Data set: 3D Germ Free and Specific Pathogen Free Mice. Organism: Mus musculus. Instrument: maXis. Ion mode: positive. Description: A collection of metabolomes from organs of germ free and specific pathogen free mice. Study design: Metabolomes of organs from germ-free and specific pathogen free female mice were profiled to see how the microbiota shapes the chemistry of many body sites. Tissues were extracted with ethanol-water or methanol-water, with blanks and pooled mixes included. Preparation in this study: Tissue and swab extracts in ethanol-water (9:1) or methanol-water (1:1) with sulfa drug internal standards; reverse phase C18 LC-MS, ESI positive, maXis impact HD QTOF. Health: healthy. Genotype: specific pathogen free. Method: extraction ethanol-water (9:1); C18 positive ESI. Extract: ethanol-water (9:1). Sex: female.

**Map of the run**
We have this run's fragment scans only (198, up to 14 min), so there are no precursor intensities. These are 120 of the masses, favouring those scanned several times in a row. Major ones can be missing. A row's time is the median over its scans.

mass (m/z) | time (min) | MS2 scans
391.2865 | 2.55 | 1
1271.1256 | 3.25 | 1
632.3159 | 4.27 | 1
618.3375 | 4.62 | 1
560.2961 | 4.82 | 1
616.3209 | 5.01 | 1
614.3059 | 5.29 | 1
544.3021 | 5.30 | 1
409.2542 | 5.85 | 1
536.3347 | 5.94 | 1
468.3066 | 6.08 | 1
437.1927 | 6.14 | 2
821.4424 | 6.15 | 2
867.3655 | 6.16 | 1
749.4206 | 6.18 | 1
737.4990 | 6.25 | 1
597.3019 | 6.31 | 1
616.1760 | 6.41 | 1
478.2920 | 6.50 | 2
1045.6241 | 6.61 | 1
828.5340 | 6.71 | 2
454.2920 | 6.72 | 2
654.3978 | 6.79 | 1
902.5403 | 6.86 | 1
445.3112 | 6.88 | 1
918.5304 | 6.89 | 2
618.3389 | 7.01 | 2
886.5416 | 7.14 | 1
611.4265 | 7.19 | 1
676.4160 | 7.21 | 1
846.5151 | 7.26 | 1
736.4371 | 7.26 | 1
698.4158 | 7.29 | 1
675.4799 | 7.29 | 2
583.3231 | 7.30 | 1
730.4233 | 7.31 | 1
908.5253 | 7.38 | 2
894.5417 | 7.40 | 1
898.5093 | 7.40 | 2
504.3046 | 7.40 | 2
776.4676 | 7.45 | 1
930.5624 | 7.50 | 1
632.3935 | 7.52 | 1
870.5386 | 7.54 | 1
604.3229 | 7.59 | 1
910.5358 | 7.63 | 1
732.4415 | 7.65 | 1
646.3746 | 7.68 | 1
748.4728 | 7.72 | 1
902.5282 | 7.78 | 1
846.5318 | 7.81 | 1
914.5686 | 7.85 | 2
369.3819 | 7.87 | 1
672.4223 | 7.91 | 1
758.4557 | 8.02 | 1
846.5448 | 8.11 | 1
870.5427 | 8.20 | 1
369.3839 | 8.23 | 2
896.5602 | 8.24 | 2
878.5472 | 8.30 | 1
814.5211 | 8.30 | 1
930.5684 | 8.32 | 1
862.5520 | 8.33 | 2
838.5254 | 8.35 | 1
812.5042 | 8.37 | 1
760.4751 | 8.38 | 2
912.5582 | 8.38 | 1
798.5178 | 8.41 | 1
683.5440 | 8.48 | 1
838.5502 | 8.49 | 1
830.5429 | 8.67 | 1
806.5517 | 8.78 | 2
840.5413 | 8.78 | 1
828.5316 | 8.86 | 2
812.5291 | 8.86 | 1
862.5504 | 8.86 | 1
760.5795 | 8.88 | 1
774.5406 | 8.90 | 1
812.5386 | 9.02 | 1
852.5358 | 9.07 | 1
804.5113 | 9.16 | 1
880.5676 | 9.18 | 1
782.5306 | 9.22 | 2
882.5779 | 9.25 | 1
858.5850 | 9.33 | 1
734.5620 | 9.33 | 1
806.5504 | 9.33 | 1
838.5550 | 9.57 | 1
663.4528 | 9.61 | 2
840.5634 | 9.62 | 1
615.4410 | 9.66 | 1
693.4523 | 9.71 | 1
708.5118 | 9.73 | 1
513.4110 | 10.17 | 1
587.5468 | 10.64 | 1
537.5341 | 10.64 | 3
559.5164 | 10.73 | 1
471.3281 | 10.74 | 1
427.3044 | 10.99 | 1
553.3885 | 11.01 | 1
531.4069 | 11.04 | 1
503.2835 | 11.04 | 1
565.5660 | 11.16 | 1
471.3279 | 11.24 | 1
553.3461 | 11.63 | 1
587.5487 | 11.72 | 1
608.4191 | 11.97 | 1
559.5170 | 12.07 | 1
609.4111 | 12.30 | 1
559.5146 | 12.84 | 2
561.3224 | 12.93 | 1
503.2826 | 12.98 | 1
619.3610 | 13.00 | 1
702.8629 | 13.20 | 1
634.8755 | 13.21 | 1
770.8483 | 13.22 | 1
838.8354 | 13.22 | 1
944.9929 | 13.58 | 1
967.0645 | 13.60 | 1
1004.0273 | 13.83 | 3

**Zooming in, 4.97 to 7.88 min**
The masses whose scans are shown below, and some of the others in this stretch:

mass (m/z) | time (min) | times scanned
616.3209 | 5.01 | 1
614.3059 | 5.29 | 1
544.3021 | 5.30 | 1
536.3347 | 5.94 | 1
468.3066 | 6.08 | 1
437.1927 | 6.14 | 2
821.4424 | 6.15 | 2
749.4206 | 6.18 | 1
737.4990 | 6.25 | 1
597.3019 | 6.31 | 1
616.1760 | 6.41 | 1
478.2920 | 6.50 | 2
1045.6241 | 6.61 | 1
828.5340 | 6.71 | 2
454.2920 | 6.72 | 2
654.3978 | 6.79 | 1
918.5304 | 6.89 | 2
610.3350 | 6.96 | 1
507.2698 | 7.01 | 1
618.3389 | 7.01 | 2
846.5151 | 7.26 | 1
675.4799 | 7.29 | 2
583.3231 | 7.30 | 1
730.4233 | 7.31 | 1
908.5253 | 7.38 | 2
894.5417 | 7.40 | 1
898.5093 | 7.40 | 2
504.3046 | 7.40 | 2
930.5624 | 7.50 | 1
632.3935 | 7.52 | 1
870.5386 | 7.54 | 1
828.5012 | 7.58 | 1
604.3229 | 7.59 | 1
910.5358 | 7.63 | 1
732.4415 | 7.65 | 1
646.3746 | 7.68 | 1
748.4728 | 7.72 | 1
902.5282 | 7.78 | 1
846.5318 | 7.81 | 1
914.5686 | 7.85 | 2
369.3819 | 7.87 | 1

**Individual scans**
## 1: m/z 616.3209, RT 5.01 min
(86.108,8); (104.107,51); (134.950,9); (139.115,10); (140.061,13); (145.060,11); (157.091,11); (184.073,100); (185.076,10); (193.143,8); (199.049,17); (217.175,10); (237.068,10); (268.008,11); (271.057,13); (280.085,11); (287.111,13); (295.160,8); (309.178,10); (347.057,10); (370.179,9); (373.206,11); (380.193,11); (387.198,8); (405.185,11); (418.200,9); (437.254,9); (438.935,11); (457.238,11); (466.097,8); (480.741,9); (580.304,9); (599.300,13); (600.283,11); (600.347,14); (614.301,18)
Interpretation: Low-mass fragments fit 145.060 C5H9N2O3+, 104.107 C5H14NO+. Often a marker: 104.107 (choline); isomers are possible.

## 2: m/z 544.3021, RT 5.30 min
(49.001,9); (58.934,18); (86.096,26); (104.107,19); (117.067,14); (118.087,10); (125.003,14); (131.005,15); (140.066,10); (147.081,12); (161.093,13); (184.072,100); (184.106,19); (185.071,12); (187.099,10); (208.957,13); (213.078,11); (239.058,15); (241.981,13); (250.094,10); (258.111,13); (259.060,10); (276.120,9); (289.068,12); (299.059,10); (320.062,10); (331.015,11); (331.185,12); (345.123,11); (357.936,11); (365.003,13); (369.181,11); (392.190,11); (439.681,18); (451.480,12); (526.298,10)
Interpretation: Low-mass fragments fit 118.087 C5H12NO2+, 104.107 C5H14NO+, 86.096 C5H12N+. Often a marker: 104.107 (choline); isomers are possible.

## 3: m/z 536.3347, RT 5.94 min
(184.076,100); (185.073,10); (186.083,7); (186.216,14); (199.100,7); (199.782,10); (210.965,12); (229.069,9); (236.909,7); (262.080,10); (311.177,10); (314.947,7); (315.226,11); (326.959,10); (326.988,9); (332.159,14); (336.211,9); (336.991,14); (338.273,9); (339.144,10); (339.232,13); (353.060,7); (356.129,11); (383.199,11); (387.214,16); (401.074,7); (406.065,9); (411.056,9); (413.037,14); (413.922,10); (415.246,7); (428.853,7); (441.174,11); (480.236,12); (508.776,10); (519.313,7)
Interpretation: Best ion formula, uncertain: C26H51NO8P+. (p = 0.60).
Peaks:
415.246 = C18H40O8P+
387.214 = C16H36O8P+
339.232 = C23H31O2+

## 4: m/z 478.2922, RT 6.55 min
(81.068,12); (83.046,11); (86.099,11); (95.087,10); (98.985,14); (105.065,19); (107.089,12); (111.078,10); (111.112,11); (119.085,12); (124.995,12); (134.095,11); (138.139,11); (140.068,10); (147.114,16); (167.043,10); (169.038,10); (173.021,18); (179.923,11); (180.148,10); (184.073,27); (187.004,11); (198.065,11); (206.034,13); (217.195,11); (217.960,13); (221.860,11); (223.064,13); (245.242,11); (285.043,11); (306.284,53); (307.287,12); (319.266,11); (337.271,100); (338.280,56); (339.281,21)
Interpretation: Composition C23H45NO7P+; not identified further.

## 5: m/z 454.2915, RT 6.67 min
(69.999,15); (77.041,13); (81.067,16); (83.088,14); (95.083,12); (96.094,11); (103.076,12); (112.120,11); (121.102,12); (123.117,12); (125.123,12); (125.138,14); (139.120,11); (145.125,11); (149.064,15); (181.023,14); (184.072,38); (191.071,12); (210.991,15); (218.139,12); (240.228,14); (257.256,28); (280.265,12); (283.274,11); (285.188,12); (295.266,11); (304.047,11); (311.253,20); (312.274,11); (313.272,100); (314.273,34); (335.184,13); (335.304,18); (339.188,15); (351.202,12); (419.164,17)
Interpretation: Best ion formula, uncertain: C21H45NO7P+.

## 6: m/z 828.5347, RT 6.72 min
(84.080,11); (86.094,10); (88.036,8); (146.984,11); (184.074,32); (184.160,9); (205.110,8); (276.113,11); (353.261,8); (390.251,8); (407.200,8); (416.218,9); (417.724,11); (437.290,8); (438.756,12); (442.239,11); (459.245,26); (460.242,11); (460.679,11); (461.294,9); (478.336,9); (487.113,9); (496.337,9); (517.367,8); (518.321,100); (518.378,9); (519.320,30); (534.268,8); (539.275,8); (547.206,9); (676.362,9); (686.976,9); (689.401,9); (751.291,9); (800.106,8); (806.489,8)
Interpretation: Low-mass fragments fit 84.080 C5H10N+.

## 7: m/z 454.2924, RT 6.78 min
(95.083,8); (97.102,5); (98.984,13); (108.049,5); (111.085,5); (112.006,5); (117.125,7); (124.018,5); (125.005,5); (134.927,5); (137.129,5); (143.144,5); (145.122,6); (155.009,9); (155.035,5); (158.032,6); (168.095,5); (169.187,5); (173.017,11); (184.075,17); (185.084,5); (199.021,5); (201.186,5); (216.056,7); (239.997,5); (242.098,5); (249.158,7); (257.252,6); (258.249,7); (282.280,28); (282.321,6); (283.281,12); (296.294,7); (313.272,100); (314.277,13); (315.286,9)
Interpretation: Composition C21H45NO7P+; not identified further. (p = 0.98).
Peaks:
313.272 = C19H37O3+
296.294 = C19H38NO+
282.280 = C18H36NO+
155.035 = C7H7O4+
145.122 = C8H17O2+
143.144 = C9H19O+
98.984 = H4O4P+

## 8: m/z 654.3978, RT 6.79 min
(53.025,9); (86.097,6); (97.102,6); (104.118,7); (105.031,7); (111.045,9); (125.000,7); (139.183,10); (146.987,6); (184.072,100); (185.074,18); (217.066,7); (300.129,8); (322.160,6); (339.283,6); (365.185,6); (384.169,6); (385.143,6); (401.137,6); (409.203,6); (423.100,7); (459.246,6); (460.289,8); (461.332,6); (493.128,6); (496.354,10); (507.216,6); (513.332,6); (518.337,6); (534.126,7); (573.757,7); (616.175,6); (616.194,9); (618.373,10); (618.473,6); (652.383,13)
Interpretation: Low-mass fragments fit 111.045 C6H7O2+, 104.118 C4H14N3+, 86.097 C5H12N+.

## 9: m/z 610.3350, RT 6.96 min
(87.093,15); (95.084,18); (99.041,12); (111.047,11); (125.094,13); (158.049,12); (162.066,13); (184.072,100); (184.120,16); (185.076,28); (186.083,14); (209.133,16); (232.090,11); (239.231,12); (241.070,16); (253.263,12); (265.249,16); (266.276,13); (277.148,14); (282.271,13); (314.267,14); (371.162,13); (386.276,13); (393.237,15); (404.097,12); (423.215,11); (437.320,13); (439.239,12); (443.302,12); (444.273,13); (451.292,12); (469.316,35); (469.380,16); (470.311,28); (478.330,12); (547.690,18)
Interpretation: Precursor loses C2H8NO4P to 469.316. Low-mass fragments fit 87.093 C4H11N2+.

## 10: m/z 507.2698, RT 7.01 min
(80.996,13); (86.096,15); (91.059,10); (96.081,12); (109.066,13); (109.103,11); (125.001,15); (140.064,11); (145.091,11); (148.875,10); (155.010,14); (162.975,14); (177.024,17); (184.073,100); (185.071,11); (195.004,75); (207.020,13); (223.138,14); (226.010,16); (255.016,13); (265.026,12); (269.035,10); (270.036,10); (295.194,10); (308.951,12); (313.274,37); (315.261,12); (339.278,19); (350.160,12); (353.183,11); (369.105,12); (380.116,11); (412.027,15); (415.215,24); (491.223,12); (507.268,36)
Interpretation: Low-mass fragments fit 96.081 C6H10N+, 86.096 C5H12N+.

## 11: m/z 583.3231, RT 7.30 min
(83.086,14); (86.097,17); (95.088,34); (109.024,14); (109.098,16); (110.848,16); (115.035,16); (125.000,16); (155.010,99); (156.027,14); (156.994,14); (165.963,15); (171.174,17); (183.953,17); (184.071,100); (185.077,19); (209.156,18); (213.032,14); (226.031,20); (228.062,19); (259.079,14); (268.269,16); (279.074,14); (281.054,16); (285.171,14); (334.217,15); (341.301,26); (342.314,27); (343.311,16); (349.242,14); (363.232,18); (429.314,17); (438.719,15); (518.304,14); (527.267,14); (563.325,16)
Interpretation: Low-mass fragments fit 83.086 C6H11+.

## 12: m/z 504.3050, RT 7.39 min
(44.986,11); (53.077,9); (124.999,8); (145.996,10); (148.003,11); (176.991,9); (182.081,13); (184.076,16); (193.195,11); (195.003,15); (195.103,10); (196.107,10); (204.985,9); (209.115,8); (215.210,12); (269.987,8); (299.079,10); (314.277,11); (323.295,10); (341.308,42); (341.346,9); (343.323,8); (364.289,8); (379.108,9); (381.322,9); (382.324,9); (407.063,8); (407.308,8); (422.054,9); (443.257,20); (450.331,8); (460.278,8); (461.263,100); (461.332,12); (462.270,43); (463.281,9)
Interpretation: Likely the lipid LPE 18:0 (C23H48NO7P, [M+Na]+). (p = 0.75).
Peaks:
461.263 = C21H43NaO7P+ (C2H5N lost)
460.278 = C21H44NNaO6P+ (C2H4O lost)
343.323 = C21H43O3+
323.295 = C21H39O2+
209.115 = C10H18NaO3+
195.103 = C14H13N+•
195.003 = C3H9NaO6P+
193.195 = C14H25+
182.081 = C9H12NO3+

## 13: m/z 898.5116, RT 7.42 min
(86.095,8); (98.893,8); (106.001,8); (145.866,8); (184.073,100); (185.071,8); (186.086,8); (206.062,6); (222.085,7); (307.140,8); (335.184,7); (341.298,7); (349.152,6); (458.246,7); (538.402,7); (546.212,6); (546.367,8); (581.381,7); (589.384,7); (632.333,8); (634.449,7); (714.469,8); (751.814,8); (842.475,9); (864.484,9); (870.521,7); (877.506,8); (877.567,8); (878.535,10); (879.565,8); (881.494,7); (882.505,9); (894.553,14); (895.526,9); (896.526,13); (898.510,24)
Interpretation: Low-mass fragments fit 86.095 C5H12N+.

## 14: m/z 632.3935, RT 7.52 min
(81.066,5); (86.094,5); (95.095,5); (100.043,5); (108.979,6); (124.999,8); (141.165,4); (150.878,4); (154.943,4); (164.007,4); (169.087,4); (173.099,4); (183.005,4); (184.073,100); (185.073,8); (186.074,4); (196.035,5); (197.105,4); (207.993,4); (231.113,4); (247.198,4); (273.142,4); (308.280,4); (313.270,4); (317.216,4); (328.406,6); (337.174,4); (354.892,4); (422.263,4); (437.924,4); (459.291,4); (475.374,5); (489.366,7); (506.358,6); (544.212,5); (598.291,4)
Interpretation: Tentatively the lipid PC 24:2;O2 (C32H60NO10P, [M+H-H2O]+). (p = 0.58).
Peaks:
506.358 = C26H53NO6P+
231.113 = C11H20O3P+
183.005 = C4H8O6P+

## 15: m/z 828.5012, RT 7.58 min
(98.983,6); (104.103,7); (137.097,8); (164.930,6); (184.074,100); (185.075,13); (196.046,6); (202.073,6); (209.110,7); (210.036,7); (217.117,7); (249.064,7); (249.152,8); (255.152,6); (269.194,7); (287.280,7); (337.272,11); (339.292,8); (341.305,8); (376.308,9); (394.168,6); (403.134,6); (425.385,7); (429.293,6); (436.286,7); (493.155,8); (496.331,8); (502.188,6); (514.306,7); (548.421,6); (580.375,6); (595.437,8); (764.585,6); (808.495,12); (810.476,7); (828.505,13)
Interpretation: Precursor loses HF to 808.495. Low-mass fragments fit 137.097 C9H13O+.

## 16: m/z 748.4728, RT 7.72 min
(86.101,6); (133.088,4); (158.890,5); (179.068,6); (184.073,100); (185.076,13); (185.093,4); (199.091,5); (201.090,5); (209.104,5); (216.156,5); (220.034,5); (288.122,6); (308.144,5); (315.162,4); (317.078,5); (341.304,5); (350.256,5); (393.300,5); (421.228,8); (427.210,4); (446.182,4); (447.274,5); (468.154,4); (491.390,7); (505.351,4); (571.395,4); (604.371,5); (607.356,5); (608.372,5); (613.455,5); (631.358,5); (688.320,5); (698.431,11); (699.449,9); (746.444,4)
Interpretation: Best ion formula, uncertain: C38H71NO11P+. (p = 0.58).
Peaks:
631.358 = C32H56O10P+
571.395 = C28H60O9P+
505.351 = C30H49O6+
427.210 = C18H36O9P+
393.300 = C24H41O4+
341.304 = C21H41O3+
317.078 = C13H18O7P+
308.144 = C23H18N+
201.090 = C13H13O2+
185.093 = C6H18O4P+

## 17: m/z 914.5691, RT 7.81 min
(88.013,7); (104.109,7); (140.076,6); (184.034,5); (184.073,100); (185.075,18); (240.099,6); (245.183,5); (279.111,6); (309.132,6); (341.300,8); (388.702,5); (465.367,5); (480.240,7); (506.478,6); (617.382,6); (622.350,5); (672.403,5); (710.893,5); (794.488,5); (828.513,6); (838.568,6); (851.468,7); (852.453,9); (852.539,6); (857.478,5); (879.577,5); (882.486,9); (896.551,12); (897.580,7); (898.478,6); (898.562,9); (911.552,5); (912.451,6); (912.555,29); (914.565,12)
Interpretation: Best ion formula, uncertain: C48H85NO13P+. A better scan would help confirm this. (p = 0.70).
Peaks:
914.565 = precursor
852.539 = C46H79NO11P+ (C2H6O2 lost)
622.350 = C33H53NO8P+
617.382 = C32H58O9P+
480.240 = C28H34NO6+
465.367 = C25H54O5P+
309.132 = C16H21O6+
240.099 = C8H19NO5P+
Possible structures for C48H84NO13P [M+H]+ (probability):
0.06 CCCCCC(O)C=CC1C(O)CC(O)C1CC(=O)CCCCC(=O)OCC(COP(=O)([O-])OCC[N+](C)(C)C)OC(=O)CCCCCCCCCCc1oc(CCC)c(C)c1C
0.06 CCCCCC(O)C=CC1C(O)CC(O)C1CC(=O)CCCCC(=O)OC(COC(=O)CCCCCCCCCCc1oc(CCC)c(C)c1C)COP(=O)([O-])OCC[N+](C)(C)C
0.06 CCCCCC(O)C=CC1OC(O)CC(O)C1CC=CCCCC(=O)OC(COC(=O)CCCCCCCCCCc1oc(CCC)c(C)c1C)COP(=O)([O-])OCC[N+](C)(C)C
0.03 CCCCCc1oc(CCCCCCCCC(=O)OCC(COP(=O)([O-])OCC[N+](C)(C)C)OC(=O)CCCCC(=O)CC2C(O)CC(O)C2C=CC(O)CCCCC)c(C)c1C
0.03 CCCCCc1oc(CCCCCCCCC(=O)OC(COC(=O)CCCCC(=O)CC2C(O)CC(O)C2C=CC(O)CCCCC)COP(=O)([O-])OCC[N+](C)(C)C)c(C)c1C
0.76 other

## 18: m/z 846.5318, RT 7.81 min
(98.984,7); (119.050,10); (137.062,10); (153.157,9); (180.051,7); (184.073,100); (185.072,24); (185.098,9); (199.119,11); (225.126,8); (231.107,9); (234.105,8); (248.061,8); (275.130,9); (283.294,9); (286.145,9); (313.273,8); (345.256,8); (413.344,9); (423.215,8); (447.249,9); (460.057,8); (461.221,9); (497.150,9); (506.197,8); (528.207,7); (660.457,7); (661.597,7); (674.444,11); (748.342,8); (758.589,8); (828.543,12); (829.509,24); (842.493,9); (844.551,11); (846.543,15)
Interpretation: Precursor loses NH3 to 829.509.

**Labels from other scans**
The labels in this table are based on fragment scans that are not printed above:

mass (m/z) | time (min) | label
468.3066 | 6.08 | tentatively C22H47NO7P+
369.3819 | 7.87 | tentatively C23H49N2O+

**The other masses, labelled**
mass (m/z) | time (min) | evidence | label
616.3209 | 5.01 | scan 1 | unknown
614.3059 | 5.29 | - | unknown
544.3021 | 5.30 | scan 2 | unknown
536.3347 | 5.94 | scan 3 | tentatively C26H51NO8P+
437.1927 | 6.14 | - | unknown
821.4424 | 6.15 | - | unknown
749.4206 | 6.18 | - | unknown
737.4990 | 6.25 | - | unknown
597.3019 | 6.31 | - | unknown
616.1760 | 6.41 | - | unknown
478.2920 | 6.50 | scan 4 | probably C23H45NO7P+
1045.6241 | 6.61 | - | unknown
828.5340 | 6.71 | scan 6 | unknown
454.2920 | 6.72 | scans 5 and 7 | tentatively C21H45NO7P+
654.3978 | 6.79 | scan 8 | unknown
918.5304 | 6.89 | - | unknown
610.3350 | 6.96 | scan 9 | unknown
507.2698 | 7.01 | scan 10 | unknown
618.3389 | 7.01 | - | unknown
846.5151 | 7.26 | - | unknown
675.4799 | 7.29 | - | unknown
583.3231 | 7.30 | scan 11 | unknown
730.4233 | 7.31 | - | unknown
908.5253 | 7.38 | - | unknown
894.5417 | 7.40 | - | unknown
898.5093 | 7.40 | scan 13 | unknown
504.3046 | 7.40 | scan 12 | likely LPE 18:0, C23H48NO7P [M+Na]+
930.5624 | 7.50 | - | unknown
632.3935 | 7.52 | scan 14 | tentatively PC 24:2;O2, C32H60NO10P [M+H-H2O]+
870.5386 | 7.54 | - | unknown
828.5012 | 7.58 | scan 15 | unknown
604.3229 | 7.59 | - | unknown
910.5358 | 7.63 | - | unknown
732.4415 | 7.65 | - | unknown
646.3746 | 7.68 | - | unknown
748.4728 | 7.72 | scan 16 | tentatively C38H71NO11P+
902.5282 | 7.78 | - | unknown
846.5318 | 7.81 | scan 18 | unknown
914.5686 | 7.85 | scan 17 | tentatively C48H85NO13P+